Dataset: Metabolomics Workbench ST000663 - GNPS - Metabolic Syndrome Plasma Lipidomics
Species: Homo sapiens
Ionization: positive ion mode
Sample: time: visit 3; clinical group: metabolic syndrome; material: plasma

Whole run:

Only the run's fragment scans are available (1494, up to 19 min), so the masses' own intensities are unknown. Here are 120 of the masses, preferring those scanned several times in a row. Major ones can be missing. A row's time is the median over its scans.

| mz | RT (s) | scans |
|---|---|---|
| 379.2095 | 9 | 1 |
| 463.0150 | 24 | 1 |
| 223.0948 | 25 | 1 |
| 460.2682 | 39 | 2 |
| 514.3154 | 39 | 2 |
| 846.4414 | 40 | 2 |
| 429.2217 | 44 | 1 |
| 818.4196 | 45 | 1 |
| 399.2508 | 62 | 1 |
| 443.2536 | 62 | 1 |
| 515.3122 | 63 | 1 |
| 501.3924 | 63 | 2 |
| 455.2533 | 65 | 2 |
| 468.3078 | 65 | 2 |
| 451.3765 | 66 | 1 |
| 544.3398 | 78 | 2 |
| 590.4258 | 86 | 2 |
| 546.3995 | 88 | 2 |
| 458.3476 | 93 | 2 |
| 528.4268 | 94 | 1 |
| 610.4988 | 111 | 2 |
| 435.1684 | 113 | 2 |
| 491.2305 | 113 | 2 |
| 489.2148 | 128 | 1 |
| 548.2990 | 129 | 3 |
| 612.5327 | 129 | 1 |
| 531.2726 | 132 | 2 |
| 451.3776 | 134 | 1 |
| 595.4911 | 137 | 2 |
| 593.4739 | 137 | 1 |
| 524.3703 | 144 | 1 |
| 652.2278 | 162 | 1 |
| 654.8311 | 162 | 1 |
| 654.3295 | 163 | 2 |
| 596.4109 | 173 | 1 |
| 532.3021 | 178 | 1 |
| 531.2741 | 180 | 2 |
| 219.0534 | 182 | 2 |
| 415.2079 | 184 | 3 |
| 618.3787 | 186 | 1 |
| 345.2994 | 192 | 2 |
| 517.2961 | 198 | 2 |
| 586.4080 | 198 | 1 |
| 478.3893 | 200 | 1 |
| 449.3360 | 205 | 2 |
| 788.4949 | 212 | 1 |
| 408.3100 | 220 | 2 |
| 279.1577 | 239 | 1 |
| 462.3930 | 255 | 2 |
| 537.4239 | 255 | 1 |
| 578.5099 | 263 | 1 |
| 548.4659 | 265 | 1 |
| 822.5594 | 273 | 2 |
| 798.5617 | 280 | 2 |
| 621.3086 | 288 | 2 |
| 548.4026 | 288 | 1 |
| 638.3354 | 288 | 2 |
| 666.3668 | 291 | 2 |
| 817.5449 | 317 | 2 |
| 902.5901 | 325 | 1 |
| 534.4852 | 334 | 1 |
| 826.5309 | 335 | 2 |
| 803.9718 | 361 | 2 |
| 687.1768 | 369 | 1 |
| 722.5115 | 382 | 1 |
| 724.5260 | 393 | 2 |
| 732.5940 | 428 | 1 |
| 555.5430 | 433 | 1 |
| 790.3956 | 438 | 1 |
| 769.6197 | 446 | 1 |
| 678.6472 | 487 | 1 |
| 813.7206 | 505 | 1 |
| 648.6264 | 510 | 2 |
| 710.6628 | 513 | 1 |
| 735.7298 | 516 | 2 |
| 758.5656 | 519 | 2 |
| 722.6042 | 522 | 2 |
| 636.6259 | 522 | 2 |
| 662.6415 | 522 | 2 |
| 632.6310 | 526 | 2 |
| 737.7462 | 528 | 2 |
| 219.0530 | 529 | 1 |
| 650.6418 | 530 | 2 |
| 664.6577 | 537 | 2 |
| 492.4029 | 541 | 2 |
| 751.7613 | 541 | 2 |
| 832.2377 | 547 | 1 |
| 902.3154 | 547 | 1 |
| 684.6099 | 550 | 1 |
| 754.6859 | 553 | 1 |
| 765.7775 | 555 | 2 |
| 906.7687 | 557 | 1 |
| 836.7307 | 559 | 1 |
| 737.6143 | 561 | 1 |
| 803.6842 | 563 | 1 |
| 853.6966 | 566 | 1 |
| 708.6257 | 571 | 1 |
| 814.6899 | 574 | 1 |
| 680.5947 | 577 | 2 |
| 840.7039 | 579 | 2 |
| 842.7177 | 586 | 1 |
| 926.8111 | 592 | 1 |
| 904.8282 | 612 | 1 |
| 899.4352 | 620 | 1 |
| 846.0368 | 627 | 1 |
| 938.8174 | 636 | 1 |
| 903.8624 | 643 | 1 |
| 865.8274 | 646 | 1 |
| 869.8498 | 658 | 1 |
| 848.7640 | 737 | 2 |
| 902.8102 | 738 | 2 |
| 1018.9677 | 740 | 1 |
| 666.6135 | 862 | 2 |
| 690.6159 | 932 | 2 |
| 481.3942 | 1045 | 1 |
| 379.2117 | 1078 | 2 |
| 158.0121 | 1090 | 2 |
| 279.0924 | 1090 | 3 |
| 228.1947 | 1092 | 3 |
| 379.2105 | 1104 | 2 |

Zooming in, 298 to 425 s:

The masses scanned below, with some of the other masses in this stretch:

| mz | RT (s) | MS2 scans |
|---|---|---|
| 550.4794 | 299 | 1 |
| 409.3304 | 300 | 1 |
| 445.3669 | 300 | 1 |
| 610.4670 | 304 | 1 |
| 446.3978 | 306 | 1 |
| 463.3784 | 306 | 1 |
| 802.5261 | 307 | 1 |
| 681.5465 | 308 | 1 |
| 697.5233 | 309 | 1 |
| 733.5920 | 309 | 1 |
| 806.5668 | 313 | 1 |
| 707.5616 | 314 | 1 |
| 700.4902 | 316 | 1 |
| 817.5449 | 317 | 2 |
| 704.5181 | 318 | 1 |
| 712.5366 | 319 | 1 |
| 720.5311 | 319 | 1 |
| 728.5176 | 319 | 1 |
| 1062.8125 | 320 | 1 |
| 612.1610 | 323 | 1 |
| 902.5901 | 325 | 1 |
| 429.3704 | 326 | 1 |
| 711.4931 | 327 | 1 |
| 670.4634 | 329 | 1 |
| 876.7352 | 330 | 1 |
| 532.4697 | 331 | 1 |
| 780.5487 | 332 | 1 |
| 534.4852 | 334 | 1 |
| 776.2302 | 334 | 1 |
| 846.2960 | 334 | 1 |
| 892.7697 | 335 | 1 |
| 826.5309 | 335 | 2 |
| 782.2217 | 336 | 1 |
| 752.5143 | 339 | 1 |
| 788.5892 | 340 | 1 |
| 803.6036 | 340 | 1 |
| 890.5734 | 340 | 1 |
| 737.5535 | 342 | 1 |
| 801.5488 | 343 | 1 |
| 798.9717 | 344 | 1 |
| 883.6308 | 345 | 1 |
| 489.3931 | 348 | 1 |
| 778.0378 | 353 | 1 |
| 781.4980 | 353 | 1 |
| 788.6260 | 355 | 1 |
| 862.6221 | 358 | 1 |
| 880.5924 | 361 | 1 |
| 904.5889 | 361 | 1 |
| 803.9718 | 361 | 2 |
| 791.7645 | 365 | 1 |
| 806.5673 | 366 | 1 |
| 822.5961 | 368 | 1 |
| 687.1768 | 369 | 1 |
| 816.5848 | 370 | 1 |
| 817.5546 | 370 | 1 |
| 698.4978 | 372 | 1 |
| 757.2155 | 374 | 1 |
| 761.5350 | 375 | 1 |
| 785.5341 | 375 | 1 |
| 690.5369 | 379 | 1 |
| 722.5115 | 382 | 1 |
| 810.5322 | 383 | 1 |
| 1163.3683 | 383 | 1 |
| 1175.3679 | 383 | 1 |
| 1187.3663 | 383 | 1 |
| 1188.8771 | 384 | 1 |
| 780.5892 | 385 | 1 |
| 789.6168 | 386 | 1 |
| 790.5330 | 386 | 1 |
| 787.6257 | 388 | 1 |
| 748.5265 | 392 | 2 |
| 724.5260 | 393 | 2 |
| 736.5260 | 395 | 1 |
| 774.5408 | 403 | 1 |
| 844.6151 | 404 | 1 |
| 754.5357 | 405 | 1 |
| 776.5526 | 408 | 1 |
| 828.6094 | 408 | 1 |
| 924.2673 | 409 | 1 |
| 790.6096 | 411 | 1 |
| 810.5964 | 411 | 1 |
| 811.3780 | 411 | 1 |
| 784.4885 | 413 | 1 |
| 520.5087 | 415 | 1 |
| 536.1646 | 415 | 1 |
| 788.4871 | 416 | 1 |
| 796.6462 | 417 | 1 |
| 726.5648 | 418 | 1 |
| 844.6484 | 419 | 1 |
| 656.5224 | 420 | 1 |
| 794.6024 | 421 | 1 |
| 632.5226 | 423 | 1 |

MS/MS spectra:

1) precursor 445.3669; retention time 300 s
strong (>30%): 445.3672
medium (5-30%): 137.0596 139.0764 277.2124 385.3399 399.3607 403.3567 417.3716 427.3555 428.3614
Ion formula C29H49O3+; adduct and structure open.
Assigned peaks:
m/z 137.0596 C8H9O2+
m/z 139.0764 C8H11O2+
m/z 399.3607 C28H47O+ (CH2O2 lost)
m/z 403.3567 C27H47O2+ (C2H2O lost)
m/z 417.3716 C28H49O2+ (CO lost)
m/z 427.3555 C29H47O2+ (H2O lost)
m/z 445.3672 precursor
Chance of each structure for C29H48O3 [M+H]+:
CC(=O)Oc1cc(C)c2c(c1)CCC(C)(CCCC(C)CCCC(C)CCCC(C)C)O2, p=10%
CC(=CCC1=C(C)C(=O)C2(C)OC2(C)C1=O)CCCC(C)CCCC(C)CCCC(C)C, p=4%
other, p=86%

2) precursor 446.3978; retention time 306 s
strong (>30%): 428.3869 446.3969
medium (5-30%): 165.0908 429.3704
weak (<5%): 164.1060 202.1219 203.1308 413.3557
Ion formula probably C29H52NO2+.
Assigned peaks:
m/z 165.0908 C10H13O2+
m/z 428.3869 C29H50NO+ (H2O lost)
m/z 429.3704 C29H49O2+ (NH3 lost)
m/z 446.3969 precursor
Chance of each structure for C29H51NO2 [M+H]+:
Cc1c(C)c2c(c(C)c1NO)CCC(C)(CCCC(C)CCCC(C)CCCC(C)C)O2, p=10%
Cc1c(N)c(C)c2c(c1CO)OC(C)(CCCC(C)CCCC(C)CCCC(C)C)CC2 (in silico), p=4%
other, p=86%

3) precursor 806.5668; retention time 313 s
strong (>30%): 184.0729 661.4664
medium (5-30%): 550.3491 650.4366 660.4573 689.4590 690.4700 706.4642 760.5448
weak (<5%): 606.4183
Ion formula probably C46H81NO8P+.

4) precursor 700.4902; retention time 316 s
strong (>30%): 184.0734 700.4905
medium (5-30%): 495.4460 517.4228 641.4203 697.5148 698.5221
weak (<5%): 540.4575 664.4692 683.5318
C38H71NO8P+; most likely C38H70NO8P as [M+H]+. No structure assigned.
Assigned peaks:
m/z 184.0734 C5H15NO4P+
m/z 495.4460 C34H57NO+•
m/z 517.4228 C33H57O4+ (C5H14NO4P lost)
m/z 540.4575 C32H63NO3P+ (C6H8O5 lost)
m/z 641.4203 C35H62O8P+ (C3H9N lost)
m/z 664.4692 C38H67NO6P+ (2 H2O lost)
m/z 700.4905 precursor

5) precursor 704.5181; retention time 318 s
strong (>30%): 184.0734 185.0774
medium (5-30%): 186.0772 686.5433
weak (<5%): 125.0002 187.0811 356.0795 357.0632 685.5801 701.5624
[M+H]+ of PC 30:1, C38H74NO8P (rule-based lipid annotation).
Assigned peaks:
m/z 184.0734 C5H15NO4P+

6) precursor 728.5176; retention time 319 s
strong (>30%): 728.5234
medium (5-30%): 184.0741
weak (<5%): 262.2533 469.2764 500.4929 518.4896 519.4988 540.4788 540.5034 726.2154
[M+H]+ of PC 32:3, C40H74NO8P (rule-based lipid annotation).
Assigned peaks:
m/z 184.0741 C5H15NO4P+
m/z 262.2533 C18H32N+
m/z 540.4788 C36H62NO2+
m/z 728.5234 precursor

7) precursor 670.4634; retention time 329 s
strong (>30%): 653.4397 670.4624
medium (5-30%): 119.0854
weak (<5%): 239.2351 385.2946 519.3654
C40H64NO7+; most likely C40H60O7 as [M+NH4]+. No structure assigned.
Assigned peaks:
m/z 119.0854 C9H11+
m/z 653.4397 C40H61O7+ (NH3 lost)
m/z 670.4624 precursor

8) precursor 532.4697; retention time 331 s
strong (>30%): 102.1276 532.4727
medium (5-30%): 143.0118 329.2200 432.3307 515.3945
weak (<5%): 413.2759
Ion formula probably C34H62NO3+. A better scan would help confirm this.
Assigned peaks:
m/z 102.1276 C6H16N+
m/z 532.4727 precursor
Chance of each structure for C34H62NO3 [M]+:
triethyl-[2-[2-(4-octadecoxyphenyl)acetyl]oxyethyl]azanium, CCCCCCCCCCCCCCCCCCOc1ccc(CC(=O)OCC[N+](CC)(CC)CC)cc1, p=8%
triethyl-[2-[2-(3-octadecoxyphenyl)acetyl]oxyethyl]azanium, CCCCCCCCCCCCCCCCCCOc1cccc(CC(=O)OCC[N+](CC)(CC)CC)c1, p=4%
other, p=88%

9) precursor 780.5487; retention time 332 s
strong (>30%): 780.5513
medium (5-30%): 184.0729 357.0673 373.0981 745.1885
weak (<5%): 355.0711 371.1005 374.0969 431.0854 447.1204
Fragments are those of a phosphatidylcholine. Mass fits PC 36:5, C44H78NO8P, as [M+H]+. Sum composition; the individual chains are not resolved.
Assigned peaks:
m/z 184.0729 C5H15NO4P+
m/z 780.5513 precursor

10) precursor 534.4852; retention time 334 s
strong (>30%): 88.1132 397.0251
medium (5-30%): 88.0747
Ion formula probably C34H64NO3+.

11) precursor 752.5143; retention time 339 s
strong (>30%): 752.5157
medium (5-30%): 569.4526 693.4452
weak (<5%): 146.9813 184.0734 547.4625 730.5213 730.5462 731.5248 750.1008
C40H76NNaO8P+; most likely C40H76NO8P as [M+Na]+. No structure assigned.
Assigned peaks:
m/z 146.9813 C2H5NaO4P+
m/z 693.4452 C37H67NaO8P+ (C3H9N lost)
m/z 752.5157 precursor

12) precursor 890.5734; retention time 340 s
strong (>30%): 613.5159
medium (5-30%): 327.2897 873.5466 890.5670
[M+NH4]+ of PI 37:4, C46H81O13P (rule-based lipid annotation).
Assigned peaks:
m/z 327.2897 C20H39O3+
m/z 873.5466 C46H82O13P+ (NH3 lost)
m/z 890.5670 precursor

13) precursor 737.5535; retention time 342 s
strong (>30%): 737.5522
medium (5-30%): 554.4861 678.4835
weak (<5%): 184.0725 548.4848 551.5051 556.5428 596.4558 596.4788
C40H79N2NaO6P+; most likely C40H79N2O6P as [M+Na]+. No structure assigned.
Assigned peaks:
m/z 678.4835 C37H70NNaO6P+ (C3H9N lost)
m/z 737.5522 precursor

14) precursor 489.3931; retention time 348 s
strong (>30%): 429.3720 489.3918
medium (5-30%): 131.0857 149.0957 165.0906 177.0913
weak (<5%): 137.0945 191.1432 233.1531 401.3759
Ion formula C31H53O4+; adduct and structure open.
Assigned peaks:
m/z 131.0857 C10H11+
m/z 149.0957 C10H13O+
m/z 165.0906 C10H13O2+
m/z 177.0913 C11H13O2+
m/z 191.1432 C13H19O+
m/z 401.3759 C28H49O+ (C3H4O3 lost)
m/z 429.3720 C29H49O2+ (C2H4O2 lost)
m/z 489.3918 precursor

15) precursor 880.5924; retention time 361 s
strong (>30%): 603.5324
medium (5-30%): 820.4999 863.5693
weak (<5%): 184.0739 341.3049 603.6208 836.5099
C45H87NO13P+; most likely C45H83O13P as [M+NH4]+. No structure assigned. Class: Glycerophospholipids.
Assigned peaks:
m/z 184.0739 C5H15NO4P+
m/z 603.5324 C39H71O4+
m/z 863.5693 C45H84O13P+ (NH3 lost)

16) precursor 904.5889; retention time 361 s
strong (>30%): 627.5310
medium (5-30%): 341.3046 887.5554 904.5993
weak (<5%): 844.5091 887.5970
Level 3: PI 38:4 | C47H83O13P | [M+NH4]+.
Assigned peaks:
m/z 341.3046 C21H41O3+
m/z 904.5993 precursor

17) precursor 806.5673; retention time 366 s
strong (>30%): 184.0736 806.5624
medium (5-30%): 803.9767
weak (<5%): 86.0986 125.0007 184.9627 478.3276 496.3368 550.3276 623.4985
Fragments are those of a phosphatidylcholine. Mass fits PC 38:6, C46H80NO8P, as [M+H]+.
Assigned peaks:
m/z 125.0007 C2H6O4P+
m/z 184.0736 C5H15NO4P+
m/z 496.3368 C24H51NO7P+
m/z 806.5624 precursor

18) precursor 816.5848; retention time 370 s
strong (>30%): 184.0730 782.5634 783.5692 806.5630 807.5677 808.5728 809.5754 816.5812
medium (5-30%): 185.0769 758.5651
Lipid: PC O-40:8 (C48H82NO7P, [M+H]+).
Assigned peaks:
m/z 184.0730 C5H15NO4P+
m/z 758.5651 C46H79O6P+•
m/z 782.5634 C48H79O6P+•

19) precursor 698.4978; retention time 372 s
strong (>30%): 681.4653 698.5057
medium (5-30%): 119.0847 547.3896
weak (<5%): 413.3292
Ion formula probably C42H68NO7+.

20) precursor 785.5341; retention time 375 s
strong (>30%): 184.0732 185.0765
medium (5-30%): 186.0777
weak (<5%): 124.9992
Ion formula probably C42H78N2O9P+. A better scan would help confirm this.
Assigned peaks:
m/z 184.0732 C5H15NO4P+

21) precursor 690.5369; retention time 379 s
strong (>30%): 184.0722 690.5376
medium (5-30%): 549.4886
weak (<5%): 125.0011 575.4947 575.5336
Level 3: PC O-30:1 | C38H76NO7P | [M+H]+. Only the total of carbons and double bonds is known.
Assigned peaks:
m/z 549.4886 C35H65O4+
m/z 690.5376 precursor

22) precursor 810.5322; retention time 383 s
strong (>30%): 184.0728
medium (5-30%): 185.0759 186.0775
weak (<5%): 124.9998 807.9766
Likely the lipid PC 40:9 (C48H78NO8P, [M+H-H2O]+).
Assigned peaks:
m/z 184.0728 C5H15NO4P+

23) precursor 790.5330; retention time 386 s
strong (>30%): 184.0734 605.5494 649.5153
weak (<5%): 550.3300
Ion formula probably C45H77NO8P+. Class: Glycerophospholipids.
Assigned peaks:
m/z 184.0734 C5H15NO4P+
m/z 550.3300 C30H49NO6P+
m/z 605.5494 C39H73O4+ (C6H4NO4P lost)

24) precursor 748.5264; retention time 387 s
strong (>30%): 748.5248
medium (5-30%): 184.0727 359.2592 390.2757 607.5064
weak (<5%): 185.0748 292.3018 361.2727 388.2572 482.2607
Ion formula C43H75NO7P+; adduct and structure open. Class: Glycerophospholipids.
Assigned peaks:
m/z 184.0727 C5H15NO4P+
m/z 292.3018 C20H38N+
m/z 359.2592 C23H35O3+
m/z 361.2727 C23H37O3+
m/z 390.2757 C20H41NO4P+
m/z 748.5248 precursor

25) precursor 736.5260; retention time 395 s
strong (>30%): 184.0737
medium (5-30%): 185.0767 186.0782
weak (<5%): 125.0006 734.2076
[M+H]+ of PC O-34:6, C42H74NO7P (rule-based lipid annotation). Only the total of carbons and double bonds is known.
Assigned peaks:
m/z 184.0737 C5H15NO4P+

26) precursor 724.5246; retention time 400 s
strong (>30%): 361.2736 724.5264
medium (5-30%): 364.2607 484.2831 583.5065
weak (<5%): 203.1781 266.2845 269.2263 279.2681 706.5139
Tentatively the lipid PE O-36:5 (C41H74NO7P, [M+H]+).
Assigned peaks:
m/z 266.2845 C18H36N+
m/z 269.2263 C20H29+
m/z 279.2681 C19H35O+
m/z 361.2736 C23H37O3+
m/z 364.2607 C18H39NO4P+
m/z 484.2831 C25H43NO6P+
m/z 583.5065 C39H67O3+ (C2H8NO4P lost)
m/z 724.5264 precursor

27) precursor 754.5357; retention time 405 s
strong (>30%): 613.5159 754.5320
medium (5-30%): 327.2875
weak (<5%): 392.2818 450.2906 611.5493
Lipid: PE 37:4 (C42H76NO8P, [M+H]+).
Assigned peaks:
m/z 327.2875 C20H39O3+
m/z 613.5159 C40H69O4+ (C2H8NO4P lost)
m/z 754.5320 precursor

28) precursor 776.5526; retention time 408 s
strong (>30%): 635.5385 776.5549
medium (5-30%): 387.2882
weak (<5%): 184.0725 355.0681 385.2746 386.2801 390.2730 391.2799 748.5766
Ion formula C45H79NO7P+; adduct and structure open.

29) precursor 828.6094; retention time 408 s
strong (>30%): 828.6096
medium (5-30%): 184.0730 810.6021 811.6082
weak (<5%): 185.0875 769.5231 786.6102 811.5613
Likely the lipid PC 38:3;O (C46H86NO9P, [M+H]+).
Assigned peaks:
m/z 184.0730 C5H15NO4P+
m/z 810.6021 C46H85NO8P+ (H2O lost)
m/z 811.6082 C46H86NO8P+•
m/z 828.6096 precursor

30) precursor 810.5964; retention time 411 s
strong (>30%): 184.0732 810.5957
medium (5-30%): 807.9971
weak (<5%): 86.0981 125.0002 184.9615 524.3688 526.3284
Comes out with scan 29, and the two masses fit one molecule, C46H86NO9P, as [M+H]+ there and [M+H-H2O]+ here. Going by this scan only: Fragments are those of a phosphatidylcholine. Mass fits PC 38:4, C46H84NO8P, as [M+H]+.
Assigned peaks:
m/z 125.0002 C2H6O4P+
m/z 184.0732 C5H15NO4P+
m/z 524.3688 C26H55NO7P+
m/z 810.5957 precursor

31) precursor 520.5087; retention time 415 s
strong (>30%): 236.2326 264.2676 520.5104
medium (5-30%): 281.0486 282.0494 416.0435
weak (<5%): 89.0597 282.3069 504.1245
Fragments are those of a ceramide. Mass fits Cer 18:1;O2/16:0, C34H67NO3, as [M+H-H2O]+.
Assigned peaks:
m/z 264.2676 C18H34N+
m/z 520.5104 precursor

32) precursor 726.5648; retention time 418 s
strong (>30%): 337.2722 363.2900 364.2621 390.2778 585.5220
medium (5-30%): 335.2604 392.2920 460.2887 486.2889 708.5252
Formula candidates: C45H76NO6+ 0.35.

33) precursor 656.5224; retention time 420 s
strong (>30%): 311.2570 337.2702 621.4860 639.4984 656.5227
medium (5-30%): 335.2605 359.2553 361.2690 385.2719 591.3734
Lipid: DG 16:1_22:6 (C41H66O5, [M+NH4]+).
Assigned peaks:
m/z 311.2570 C19H35O3+
m/z 335.2605 C21H35O3+
m/z 385.2719 C25H37O3+
m/z 621.4860 C41H65O4+ (H2O + NH3 lost)
m/z 639.4984 C41H67O5+ (NH3 lost)
m/z 656.5227 precursor

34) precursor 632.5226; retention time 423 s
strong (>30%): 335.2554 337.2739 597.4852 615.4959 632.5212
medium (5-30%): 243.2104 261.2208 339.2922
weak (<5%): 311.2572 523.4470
C39H70NO5+; most likely C39H66O5 as [M+NH4]+. No structure assigned.
Assigned peaks:
m/z 243.2104 C18H27+
m/z 261.2208 C18H29O+
m/z 311.2572 C19H35O3+
m/z 337.2739 C21H37O3+
m/z 597.4852 C39H65O4+ (H2O + NH3 lost)
m/z 615.4959 C39H67O5+ (NH3 lost)
m/z 632.5212 precursor

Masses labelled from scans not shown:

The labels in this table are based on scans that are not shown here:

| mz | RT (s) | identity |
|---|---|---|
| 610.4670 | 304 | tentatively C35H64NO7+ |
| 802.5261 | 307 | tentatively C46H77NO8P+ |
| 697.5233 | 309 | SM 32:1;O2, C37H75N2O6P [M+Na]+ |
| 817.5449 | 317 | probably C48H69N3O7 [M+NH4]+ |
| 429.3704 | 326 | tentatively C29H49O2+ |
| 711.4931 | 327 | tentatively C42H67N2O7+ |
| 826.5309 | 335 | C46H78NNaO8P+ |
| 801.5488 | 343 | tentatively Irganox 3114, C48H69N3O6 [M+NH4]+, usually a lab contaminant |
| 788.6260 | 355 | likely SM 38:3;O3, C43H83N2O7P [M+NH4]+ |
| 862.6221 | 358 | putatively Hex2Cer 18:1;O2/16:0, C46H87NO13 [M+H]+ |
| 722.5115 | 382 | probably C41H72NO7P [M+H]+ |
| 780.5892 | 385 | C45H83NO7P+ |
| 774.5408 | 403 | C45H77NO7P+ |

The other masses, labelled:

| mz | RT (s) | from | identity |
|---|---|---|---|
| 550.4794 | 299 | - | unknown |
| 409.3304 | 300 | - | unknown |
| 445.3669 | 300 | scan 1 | C29H49O3+ |
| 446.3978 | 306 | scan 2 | tentatively C29H52NO2+ |
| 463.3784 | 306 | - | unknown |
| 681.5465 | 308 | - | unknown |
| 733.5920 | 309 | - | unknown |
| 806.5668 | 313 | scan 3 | tentatively C46H81NO8P+ |
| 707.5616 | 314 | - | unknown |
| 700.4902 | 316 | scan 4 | probably C38H70NO8P [M+H]+ |
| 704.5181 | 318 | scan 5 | PC 30:1, C38H74NO8P [M+H]+ |
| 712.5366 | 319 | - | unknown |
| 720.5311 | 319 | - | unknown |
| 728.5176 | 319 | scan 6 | PC 32:3, C40H74NO8P [M+H]+ |
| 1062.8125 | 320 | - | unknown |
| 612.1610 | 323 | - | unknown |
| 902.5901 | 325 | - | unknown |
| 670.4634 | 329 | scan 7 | probably C40H60O7 [M+NH4]+ |
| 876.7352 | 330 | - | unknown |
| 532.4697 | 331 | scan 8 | tentatively C34H62NO3+ |
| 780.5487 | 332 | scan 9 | PC 36:5, C44H78NO8P [M+H]+ |
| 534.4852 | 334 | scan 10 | tentatively C34H64NO3+ |
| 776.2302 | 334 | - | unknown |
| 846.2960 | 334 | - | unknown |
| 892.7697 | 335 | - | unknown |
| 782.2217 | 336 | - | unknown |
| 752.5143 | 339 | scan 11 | probably C40H76NO8P [M+Na]+ |
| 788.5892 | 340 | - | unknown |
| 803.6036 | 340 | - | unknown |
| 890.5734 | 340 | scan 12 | PI 37:4, C46H81O13P [M+NH4]+ |
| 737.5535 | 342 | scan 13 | probably C40H79N2O6P [M+Na]+ |
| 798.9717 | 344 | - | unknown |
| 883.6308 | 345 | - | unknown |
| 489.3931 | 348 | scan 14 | C31H53O4+ |
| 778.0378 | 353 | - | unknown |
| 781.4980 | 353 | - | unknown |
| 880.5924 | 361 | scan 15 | probably C45H83O13P [M+NH4]+ |
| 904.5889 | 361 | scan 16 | PI 38:4, C47H83O13P [M+NH4]+ |
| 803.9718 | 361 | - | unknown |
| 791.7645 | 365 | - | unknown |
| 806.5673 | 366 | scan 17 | PC 38:6, C46H80NO8P [M+H]+ |
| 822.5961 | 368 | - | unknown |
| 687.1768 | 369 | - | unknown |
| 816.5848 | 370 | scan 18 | PC O-40:8, C48H82NO7P [M+H]+ |
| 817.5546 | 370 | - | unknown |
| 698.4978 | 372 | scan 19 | tentatively C42H68NO7+ |
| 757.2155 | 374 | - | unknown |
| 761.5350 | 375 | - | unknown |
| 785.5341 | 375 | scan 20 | tentatively C42H78N2O9P+ |
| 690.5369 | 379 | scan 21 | PC O-30:1, C38H76NO7P [M+H]+ |
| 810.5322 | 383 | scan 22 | likely PC 40:9, C48H78NO8P [M+H-H2O]+ |
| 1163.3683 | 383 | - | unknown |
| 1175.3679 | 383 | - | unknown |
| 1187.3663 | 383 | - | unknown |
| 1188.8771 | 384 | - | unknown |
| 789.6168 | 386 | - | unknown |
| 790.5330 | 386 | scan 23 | tentatively C45H77NO8P+ |
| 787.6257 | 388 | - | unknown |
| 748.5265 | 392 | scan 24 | C43H75NO7P+ |
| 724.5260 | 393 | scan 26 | tentatively PE O-36:5, C41H74NO7P [M+H]+ |
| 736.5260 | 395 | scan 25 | PC O-34:6, C42H74NO7P [M+H]+ |
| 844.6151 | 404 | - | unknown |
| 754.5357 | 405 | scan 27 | PE 37:4, C42H76NO8P [M+H]+ |
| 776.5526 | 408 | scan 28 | probably C45H79NO7P+ |
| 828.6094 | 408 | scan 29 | likely PC 38:3;O, C46H86NO9P [M+H]+ |
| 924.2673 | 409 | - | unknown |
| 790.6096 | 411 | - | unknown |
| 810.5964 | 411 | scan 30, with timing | PC 38:4, C46H84NO8P [M+H]+, though it may just be [M+H-H2O]+ of the molecule that gives 828.6094 (likely PC 38:3;O) |
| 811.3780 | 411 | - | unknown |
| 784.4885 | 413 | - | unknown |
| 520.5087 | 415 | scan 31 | Cer 18:1;O2/16:0, C34H67NO3 [M+H-H2O]+ |
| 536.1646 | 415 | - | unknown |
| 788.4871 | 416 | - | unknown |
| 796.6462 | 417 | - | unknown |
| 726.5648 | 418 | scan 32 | unknown |
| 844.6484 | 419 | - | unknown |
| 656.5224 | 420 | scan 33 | DG 16:1_22:6, C41H66O5 [M+NH4]+ |
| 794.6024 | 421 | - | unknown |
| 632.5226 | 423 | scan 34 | probably C39H66O5 [M+NH4]+ |